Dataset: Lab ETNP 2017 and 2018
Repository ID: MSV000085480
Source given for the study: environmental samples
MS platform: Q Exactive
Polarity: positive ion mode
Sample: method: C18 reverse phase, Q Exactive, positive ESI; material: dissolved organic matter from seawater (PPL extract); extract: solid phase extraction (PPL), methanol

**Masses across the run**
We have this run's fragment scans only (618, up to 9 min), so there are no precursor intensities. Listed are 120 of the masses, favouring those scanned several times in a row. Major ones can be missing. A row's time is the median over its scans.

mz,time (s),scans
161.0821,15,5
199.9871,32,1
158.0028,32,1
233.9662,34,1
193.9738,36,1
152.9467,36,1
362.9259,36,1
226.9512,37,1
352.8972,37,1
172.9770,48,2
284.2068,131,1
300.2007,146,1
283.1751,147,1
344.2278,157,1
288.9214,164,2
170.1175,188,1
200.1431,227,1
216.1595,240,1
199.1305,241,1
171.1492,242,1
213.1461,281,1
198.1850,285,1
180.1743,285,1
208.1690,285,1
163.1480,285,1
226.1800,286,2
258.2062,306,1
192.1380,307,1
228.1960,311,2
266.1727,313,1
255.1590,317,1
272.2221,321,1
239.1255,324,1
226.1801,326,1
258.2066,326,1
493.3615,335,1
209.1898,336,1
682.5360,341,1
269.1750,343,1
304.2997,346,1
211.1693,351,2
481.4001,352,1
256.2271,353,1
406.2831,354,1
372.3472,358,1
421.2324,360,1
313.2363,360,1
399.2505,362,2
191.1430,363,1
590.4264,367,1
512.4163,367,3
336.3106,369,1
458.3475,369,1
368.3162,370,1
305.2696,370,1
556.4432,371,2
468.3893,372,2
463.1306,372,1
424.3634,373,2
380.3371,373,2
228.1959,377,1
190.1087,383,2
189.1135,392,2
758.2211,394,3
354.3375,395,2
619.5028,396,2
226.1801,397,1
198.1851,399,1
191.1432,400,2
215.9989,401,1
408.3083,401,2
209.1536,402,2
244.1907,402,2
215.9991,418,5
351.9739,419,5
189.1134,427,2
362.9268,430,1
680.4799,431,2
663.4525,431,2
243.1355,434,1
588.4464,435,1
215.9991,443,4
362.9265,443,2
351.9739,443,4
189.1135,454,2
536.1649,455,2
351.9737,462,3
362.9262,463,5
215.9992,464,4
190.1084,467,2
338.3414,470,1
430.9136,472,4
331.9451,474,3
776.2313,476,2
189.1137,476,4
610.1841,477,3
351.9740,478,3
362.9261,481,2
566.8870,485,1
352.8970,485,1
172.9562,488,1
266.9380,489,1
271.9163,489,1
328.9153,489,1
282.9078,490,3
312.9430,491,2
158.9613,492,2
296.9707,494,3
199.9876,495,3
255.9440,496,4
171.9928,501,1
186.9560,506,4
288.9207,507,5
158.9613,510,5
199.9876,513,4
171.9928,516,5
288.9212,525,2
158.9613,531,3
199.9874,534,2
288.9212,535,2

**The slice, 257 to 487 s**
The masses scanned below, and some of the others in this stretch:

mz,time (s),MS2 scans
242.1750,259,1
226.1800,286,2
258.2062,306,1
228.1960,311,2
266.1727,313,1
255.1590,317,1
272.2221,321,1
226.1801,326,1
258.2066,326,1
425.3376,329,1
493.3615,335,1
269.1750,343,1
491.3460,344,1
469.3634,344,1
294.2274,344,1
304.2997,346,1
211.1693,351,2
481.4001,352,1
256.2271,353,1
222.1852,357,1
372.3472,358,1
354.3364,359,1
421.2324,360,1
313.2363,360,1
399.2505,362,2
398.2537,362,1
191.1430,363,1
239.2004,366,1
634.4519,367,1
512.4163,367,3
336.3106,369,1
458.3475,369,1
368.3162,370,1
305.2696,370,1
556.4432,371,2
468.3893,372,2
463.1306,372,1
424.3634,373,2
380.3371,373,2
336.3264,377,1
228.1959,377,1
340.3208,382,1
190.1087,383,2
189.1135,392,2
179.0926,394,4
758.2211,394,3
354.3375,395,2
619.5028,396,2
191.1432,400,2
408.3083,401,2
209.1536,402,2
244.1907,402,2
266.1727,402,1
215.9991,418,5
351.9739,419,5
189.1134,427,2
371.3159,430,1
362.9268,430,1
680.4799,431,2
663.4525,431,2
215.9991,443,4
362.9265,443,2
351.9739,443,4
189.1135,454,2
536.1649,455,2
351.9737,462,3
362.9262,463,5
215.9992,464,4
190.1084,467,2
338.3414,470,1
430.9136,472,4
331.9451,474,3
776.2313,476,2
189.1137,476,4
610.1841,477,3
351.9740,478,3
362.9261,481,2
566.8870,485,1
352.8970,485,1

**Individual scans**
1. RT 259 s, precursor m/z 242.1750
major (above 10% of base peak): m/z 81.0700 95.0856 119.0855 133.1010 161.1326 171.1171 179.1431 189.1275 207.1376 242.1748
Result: The ion is C13H24NO3+. (p = 0.99).
Annotated peaks:
81.0700 = C6H9+
95.0856 = C7H11+
119.0855 = C9H11+
133.1010 = C10H13+
161.1326 = C12H17+
171.1171 = C13H15+
179.1431 = C12H19O+
189.1275 = C13H17O+
207.1376 = C13H19O2+
242.1748 = precursor

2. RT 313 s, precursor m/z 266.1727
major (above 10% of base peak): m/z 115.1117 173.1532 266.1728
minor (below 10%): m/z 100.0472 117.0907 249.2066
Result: Likely formula C13H25NO3 ([M+Na]+, ion C13H25NNaO3+). This ion alone may not settle the call. (p = 0.92).
Annotated peaks:
115.1117 = C7H15O+
117.0907 = C6H13O2+
173.1532 = C10H21O2+
266.1728 = precursor

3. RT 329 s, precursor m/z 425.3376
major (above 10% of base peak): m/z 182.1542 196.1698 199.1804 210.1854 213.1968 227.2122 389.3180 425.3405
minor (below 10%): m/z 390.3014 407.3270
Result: The ion is C24H45N2O4+. (p = 0.91).
Annotated peaks:
182.1542 = C11H20NO+
196.1698 = C12H22NO+
199.1804 = C11H23N2O+
210.1854 = C13H24NO+
213.1968 = C12H25N2O+
227.2122 = C13H27N2O+
389.3180 = C24H41N2O2+
390.3014 = C24H40NO3+
407.3270 = C24H43N2O3+
425.3405 = precursor

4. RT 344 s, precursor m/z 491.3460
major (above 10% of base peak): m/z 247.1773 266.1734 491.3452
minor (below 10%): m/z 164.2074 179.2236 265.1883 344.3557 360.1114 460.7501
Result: Likely formula C26H48N2O5 ([M+Na]+, ion C26H48N2NaO5+). (p = 0.92).
Annotated peaks:
247.1773 = C13H24N2NaO+
265.1883 = C13H26N2NaO2+
266.1734 = C13H25NNaO3+
491.3452 = precursor

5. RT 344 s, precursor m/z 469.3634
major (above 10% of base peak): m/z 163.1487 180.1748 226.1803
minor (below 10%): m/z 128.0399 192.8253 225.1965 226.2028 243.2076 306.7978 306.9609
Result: Elutes with scan 4, and together they fit one molecule, C26H48N2O5, as [M+Na]+ there and [M+H]+ here. So this ion is probably C26H49N2O5+.
Annotated peaks:
163.1487 = C12H19+
180.1748 = C12H22N+
225.1965 = C13H25N2O+
226.1803 = C13H24NO2+
243.2076 = C13H27N2O2+

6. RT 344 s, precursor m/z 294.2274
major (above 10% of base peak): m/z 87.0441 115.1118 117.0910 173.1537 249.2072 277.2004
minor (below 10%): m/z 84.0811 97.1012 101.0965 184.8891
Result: Likely formula C14H28O5 ([M+NH4]+, ion C14H32NO5+). (p = 0.98).
Ranked candidates for C14H28O5 [M+NH4]+:
2-[2-(2-butoxypropoxy)propoxy]propyl formate, CCCCOC(C)COC(C)COC(C)COC=O (9%)
CCCCOCC(C)OCC(C)OCC(C)OC=O (in silico) (7%)
CCCCOCCCOCCCOCCCOC=O (in silico) (3%)
2-[2-(2-butan-2-yloxypropoxy)propoxy]propyl formate, CCC(C)OC(C)COC(C)COC(C)COC=O (3%)
none of these (78%)
Annotated peaks:
87.0441 = C4H7O2+
97.1012 = C7H13+
115.1118 = C7H15O+
117.0910 = C6H13O2+
173.1537 = C10H21O2+
249.2072 = C13H29O4+
277.2004 = C14H29O5+

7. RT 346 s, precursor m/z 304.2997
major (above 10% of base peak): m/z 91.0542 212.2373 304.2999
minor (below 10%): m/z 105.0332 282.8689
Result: The ion is C21H38N+. (p = 1.00).
Annotated peaks:
91.0542 = C7H7+
212.2373 = C14H30N+
304.2999 = precursor

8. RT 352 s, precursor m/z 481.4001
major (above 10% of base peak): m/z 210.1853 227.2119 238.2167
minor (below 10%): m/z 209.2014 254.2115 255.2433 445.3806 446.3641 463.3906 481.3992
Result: The ion is C28H53N2O4+. (p = 0.99).
Annotated peaks:
209.2014 = C13H25N2+
210.1853 = C13H24NO+
227.2119 = C13H27N2O+
238.2167 = C15H28NO+
254.2115 = C15H28NO2+
255.2433 = C15H31N2O+
445.3806 = C28H49N2O2+
446.3641 = C28H48NO3+
463.3906 = C28H51N2O3+
481.3992 = precursor

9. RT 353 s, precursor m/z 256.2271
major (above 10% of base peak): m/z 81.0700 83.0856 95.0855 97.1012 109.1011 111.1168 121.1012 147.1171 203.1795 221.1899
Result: The ion is C15H30NO2+. (p = 0.99).
Annotated peaks:
81.0700 = C6H9+
83.0856 = C6H11+
95.0855 = C7H11+
97.1012 = C7H13+
109.1011 = C8H13+
111.1168 = C8H15+
121.1012 = C9H13+
203.1795 = C15H23+
221.1899 = C15H25O+

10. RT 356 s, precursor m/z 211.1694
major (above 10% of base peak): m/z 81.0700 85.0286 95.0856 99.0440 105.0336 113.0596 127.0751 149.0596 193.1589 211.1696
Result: The ion is C13H23O2+. (p = 1.00).
Annotated peaks:
81.0700 = C6H9+
85.0286 = C4H5O2+
95.0856 = C7H11+
99.0440 = C5H7O2+
113.0596 = C6H9O2+
127.0751 = C7H11O2+
193.1589 = C13H21O+
211.1696 = precursor

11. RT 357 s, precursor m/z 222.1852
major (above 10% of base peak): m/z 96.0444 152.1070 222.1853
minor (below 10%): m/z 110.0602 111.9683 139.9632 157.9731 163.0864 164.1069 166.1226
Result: Likely formula C14H23NO ([M+H]+, ion C14H24NO+). (p = 0.87).
Annotated peaks:
96.0444 = C5H6NO+
110.0602 = C6H8NO+
152.1070 = C9H14NO+
164.1069 = C10H14NO+
166.1226 = C10H16NO+
222.1853 = precursor

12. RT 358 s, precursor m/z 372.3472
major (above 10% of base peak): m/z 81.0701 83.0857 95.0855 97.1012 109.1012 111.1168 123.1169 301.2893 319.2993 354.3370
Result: The ion is C22H46NO3+. (p = 1.00).
Annotated peaks:
81.0701 = C6H9+
83.0857 = C6H11+
95.0855 = C7H11+
97.1012 = C7H13+
109.1012 = C8H13+
111.1168 = C8H15+
123.1169 = C9H15+
301.2893 = C22H37+
319.2993 = C22H39O+
354.3370 = C22H44NO2+

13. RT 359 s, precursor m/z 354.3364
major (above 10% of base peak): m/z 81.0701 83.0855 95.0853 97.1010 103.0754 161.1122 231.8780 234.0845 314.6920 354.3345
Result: The ion is C22H44NO2+. (p = 0.96).
Annotated peaks:
81.0701 = C6H9+
83.0855 = C6H11+
95.0853 = C7H11+
97.1010 = C7H13+
103.0754 = C5H11O2+
354.3345 = precursor

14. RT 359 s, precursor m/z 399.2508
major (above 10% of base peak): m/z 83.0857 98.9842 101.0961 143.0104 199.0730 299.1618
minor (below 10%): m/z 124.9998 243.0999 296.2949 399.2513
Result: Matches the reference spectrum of Tri(butoxyethyl)phosphate. Formula C18H39O7P, ion [M+H]+, structure CCCCOCCOP(=O)(OCCOCCCC)OCCOCCCC.
Annotated peaks:
83.0857 = C6H11+
98.9842 = H4O4P+
101.0961 = C6H13O+
124.9998 = C2H6O4P+
143.0104 = C2H8O5P+
199.0730 = C6H16O5P+
243.0999 = C8H20O6P+
299.1618 = C12H28O6P+
399.2513 = precursor

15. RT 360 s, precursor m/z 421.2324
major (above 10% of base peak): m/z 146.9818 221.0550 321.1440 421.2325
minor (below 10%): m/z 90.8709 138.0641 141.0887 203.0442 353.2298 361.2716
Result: Appears at about the same time as scan 14, and the two masses fit one molecule, C18H39O7P, as [M+H]+ there and [M+Na]+ here. So this ion is probably C18H39NaO7P+.
Ranked candidates for C18H39O7P [M+Na]+:
Tri(butoxyethyl)phosphate, CCCCOCCOP(=O)(OCCOCCCC)OCCOCCCC (17%)
none of these (83%)
Annotated peaks:
141.0887 = C6H14NaO2+
146.9818 = C2H5NaO4P+
203.0442 = C6H13NaO4P+
221.0550 = C6H15NaO5P+
321.1440 = C12H27NaO6P+
421.2325 = precursor

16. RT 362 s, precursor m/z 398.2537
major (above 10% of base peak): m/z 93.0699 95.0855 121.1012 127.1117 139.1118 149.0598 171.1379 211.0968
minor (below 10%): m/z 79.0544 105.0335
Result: Likely formula C21H32O6 ([M+NH4]+, ion C21H36NO6+). (p = 0.98). Likely class: Benzene and substituted derivatives.
Annotated peaks:
79.0544 = C6H7+
93.0699 = C7H9+
95.0855 = C7H11+
105.0335 = C7H5O+
121.1012 = C9H13+
127.1117 = C8H15O+
139.1118 = C9H15O+
149.0598 = C9H9O2+
171.1379 = C10H19O2+
211.0968 = C11H15O4+

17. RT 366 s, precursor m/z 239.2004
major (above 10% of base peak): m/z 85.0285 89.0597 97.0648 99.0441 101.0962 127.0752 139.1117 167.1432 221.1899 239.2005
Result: The ion is C15H27O2+. (p = 1.00).
Annotated peaks:
85.0285 = C4H5O2+
97.0648 = C6H9O+
99.0441 = C5H7O2+
101.0962 = C6H13O+
127.0752 = C7H11O2+
139.1117 = C9H15O+
167.1432 = C11H19O+
221.1899 = C15H25O+
239.2005 = precursor

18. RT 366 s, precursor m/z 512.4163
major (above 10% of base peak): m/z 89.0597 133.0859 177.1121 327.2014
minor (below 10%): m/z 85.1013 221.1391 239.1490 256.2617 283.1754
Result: Likely formula C26H54O8 ([M+NH4]+, ion C26H58NO8+). (p = 0.96).
Annotated peaks:
89.0597 = C4H9O2+
133.0859 = C6H13O3+
177.1121 = C8H17O4+
283.1754 = C12H27O7+
327.2014 = C14H31O8+

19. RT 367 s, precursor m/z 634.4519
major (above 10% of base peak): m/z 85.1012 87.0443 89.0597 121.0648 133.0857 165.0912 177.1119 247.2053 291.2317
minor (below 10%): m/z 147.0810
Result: Level 3: C33H60O10 | [M+NH4]+ | Nonoxynol-9 or isomer | CCCCCCCCCc1ccc(OCCOCCOCCOCCOCCOCCOCCOCCOCCO)cc1.
Annotated peaks:
85.1012 = C6H13+
87.0443 = C4H7O2+
89.0597 = C4H9O2+
121.0648 = C8H9O+
133.0857 = C6H13O3+
147.0810 = C10H11O+
165.0912 = C10H13O2+
177.1119 = C8H17O4+
247.2053 = C17H27O+
291.2317 = C19H31O2+

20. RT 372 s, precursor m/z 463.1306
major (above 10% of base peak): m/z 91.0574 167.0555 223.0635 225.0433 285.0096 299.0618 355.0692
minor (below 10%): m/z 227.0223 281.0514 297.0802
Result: Likely siloxane background ion. (p = 0.99)

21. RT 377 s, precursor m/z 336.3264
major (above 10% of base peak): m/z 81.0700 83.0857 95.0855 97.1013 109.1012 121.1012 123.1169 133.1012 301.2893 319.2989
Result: Likely formula C22H41NO ([M+H]+, ion C22H42NO+). (p = 0.94).
Annotated peaks:
81.0700 = C6H9+
83.0857 = C6H11+
95.0855 = C7H11+
97.1013 = C7H13+
109.1012 = C8H13+
121.1012 = C9H13+
123.1169 = C9H15+
133.1012 = C10H13+
301.2893 = C22H37+
319.2989 = C22H39O+

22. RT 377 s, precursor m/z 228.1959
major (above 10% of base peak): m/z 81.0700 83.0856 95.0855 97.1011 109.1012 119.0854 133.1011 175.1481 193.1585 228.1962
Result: The ion is C13H26NO2+. (p = 1.00).
Annotated peaks:
81.0700 = C6H9+
83.0856 = C6H11+
95.0855 = C7H11+
97.1011 = C7H13+
109.1012 = C8H13+
119.0854 = C9H11+
133.1011 = C10H13+
175.1481 = C13H19+
193.1585 = C13H21O+
228.1962 = precursor

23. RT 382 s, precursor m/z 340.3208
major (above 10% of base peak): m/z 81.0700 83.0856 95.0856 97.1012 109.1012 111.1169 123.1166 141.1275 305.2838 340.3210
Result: The ion is C21H42NO2+. (p = 0.99).
Annotated peaks:
81.0700 = C6H9+
83.0856 = C6H11+
95.0856 = C7H11+
97.1012 = C7H13+
109.1012 = C8H13+
111.1169 = C8H15+
123.1166 = C9H15+
141.1275 = C9H17O+
305.2838 = C21H37O+
340.3210 = precursor

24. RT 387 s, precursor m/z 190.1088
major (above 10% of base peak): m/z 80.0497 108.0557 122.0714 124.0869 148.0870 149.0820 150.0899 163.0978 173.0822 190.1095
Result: The ion is C9H12N5+. (p = 0.99).
Annotated peaks:
80.0497 = C5H6N+
108.0557 = C5H6N3+
122.0714 = C6H8N3+
124.0869 = C6H10N3+
148.0870 = C8H10N3+
149.0820 = C7H9N4+
150.0899 = C7H10N4+•
163.0978 = C8H11N4+
173.0822 = C9H9N4+
190.1095 = precursor

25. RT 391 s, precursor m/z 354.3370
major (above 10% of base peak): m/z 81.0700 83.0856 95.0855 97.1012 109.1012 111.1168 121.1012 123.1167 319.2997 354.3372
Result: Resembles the [M+H]+ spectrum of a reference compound (NCCCCCCCCCCCCCCCC(=O)C1CCCCC1, m/z 338.3417); the precursor differs by +O. Formula C22H43NO2, [M+H]+. The formula is firmer than the structure.
Annotated peaks:
81.0700 = C6H9+
83.0856 = C6H11+
95.0855 = C7H11+
97.1012 = C7H13+
109.1012 = C8H13+
111.1168 = C8H15+
121.1012 = C9H13+
123.1167 = C9H15+
319.2997 = C22H39O+
354.3372 = precursor

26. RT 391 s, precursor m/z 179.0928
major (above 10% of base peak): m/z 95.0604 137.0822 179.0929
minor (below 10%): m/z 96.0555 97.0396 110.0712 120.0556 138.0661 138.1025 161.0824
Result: The ion is C8H11N4O+. (p = 0.96).
Annotated peaks:
95.0604 = C5H7N2+
96.0555 = C4H6N3+
97.0396 = C4H5N2O+
110.0712 = C5H8N3+
120.0556 = C6H6N3+
137.0822 = C6H9N4+
138.0661 = C6H8N3O+
179.0929 = precursor

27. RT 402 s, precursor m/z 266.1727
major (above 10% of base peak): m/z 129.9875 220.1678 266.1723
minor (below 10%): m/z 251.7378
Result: The ion is C13H25NNaO3+. This ion alone may not settle the call.

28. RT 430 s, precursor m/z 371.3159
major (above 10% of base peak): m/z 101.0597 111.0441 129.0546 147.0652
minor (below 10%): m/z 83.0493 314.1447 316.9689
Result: Likely Di(2-ethylhexyl) adipate, CCCCC(CC)COC(=O)CCCCC(=O)OCC(CC)CCCC (C22H42O4, [M+H]+). (p = 0.71).
Ranked candidates for C22H42O4 [M+H]+:
Di(2-ethylhexyl) adipate, CCCCC(CC)COC(=O)CCCCC(=O)OCC(CC)CCCC (71%)
bis(2,2,4-trimethylpentyl) hexanedioate, CC(C)CC(C)(C)COC(=O)CCCCC(=O)OCC(C)(C)CC(C)C (5%)
Dioctyl adipate, CCCCCCCCOC(=O)CCCCC(=O)OCCCCCCCC (4%)
none of these (20%)
Annotated peaks:
83.0493 = C5H7O+
101.0597 = C5H9O2+
111.0441 = C6H7O2+
129.0546 = C6H9O3+
147.0652 = C6H11O4+

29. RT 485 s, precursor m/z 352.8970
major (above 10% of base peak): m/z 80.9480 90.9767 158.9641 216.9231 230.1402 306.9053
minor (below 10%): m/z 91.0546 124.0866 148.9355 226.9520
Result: Likely inorganic or metal-containing ion. (p = 0.80)

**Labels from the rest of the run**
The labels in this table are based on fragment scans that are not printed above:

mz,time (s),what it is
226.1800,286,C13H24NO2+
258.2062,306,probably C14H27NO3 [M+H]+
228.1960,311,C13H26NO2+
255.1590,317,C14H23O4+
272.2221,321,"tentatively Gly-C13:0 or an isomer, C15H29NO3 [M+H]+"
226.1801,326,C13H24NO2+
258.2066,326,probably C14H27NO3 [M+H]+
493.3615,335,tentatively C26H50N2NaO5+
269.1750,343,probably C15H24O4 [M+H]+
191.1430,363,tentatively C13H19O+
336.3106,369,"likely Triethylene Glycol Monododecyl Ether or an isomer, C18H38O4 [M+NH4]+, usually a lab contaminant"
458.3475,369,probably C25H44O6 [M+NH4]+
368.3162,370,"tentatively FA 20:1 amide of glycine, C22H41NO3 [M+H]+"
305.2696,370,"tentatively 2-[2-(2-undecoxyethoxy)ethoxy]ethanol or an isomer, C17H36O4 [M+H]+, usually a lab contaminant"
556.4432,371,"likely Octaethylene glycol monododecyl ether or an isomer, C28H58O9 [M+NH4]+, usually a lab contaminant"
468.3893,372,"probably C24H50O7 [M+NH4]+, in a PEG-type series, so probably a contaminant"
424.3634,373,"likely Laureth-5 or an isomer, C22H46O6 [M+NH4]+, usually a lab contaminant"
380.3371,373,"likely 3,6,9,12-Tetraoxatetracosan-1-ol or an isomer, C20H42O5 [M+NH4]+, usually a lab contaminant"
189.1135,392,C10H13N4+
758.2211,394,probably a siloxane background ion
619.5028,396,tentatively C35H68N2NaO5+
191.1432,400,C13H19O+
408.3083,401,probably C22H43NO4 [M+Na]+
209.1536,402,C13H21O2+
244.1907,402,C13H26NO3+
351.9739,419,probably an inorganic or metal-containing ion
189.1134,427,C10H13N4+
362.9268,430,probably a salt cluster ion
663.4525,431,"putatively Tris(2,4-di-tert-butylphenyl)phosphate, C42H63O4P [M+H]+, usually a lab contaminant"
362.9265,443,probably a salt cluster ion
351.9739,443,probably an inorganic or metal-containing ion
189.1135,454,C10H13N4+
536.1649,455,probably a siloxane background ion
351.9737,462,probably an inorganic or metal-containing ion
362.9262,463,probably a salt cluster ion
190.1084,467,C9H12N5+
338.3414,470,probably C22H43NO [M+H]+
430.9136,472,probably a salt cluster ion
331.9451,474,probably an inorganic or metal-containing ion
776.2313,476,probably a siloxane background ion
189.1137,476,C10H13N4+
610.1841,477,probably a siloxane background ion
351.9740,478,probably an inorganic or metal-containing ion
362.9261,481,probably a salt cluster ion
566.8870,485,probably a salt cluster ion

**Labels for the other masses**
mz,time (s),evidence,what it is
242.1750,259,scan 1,C13H24NO3+
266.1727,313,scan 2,probably C13H25NO3 [M+Na]+
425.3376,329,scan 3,C24H45N2O4+
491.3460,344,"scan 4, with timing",probably [M+Na]+ of the molecule that gives 469.3634 (C26H48N2O5)
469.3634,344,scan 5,probably C26H48N2O5 [M+H]+
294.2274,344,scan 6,probably C14H28O5 [M+NH4]+
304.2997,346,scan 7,C21H38N+
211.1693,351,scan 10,C13H23O2+
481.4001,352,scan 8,C28H53N2O4+
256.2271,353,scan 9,C15H30NO2+
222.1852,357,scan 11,probably C14H23NO [M+H]+
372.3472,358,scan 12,C22H46NO3+
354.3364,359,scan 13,C22H44NO2+
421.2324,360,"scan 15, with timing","probably [M+Na]+ of the molecule that gives 399.2505 (putatively Tri(butoxyethyl)phosphate), usually a lab contaminant"
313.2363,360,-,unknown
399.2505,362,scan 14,"putatively Tri(butoxyethyl)phosphate, C18H39O7P [M+H]+, usually a lab contaminant"
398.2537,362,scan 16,probably C21H32O6 [M+NH4]+
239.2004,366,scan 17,C15H27O2+
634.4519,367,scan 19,"tentatively Nonoxynol-9 or an isomer, C33H60O10 [M+NH4]+, usually a lab contaminant"
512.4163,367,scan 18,"probably C26H54O8 [M+NH4]+, in a PEG-type series, so probably a contaminant"
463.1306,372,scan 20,probably a siloxane background ion
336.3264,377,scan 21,probably C22H41NO [M+H]+
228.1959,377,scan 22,C13H26NO2+
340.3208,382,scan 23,C21H42NO2+
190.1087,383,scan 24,C9H12N5+
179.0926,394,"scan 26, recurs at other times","C8H11N4O+ (perhaps background, or a peak's tail)"
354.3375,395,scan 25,probably C22H43NO2 [M+H]+
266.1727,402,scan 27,probably C13H25NNaO3+
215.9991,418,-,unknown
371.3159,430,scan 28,"likely Di(2-ethylhexyl) adipate, C22H42O4 [M+H]+, usually a lab contaminant"
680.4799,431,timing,"probably [M+NH4]+ of the molecule that gives 663.4525 (putatively Tris(2,4-di-tert-butylphenyl)phosphate), usually a lab contaminant"
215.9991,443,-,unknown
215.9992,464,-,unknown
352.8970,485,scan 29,probably an inorganic or metal-containing ion

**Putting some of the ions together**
- At 344 s, 2 masses probably come from one molecule, C26H48N2O5: 469.3634 [M+H]+ and 491.3460 [M+Na]+.
- At 362 s, 2 masses probably come from one molecule, putatively Tri(butoxyethyl)phosphate (C18H39O7P), usually a lab contaminant: 399.2505 [M+H]+ and 421.2324 [M+Na]+.
- At 431 s, 2 masses probably come from one molecule, putatively Tris(2,4-di-tert-butylphenyl)phosphate (C42H63O4P), usually a lab contaminant: 663.4525 [M+H]+ and 680.4799 [M+NH4]+.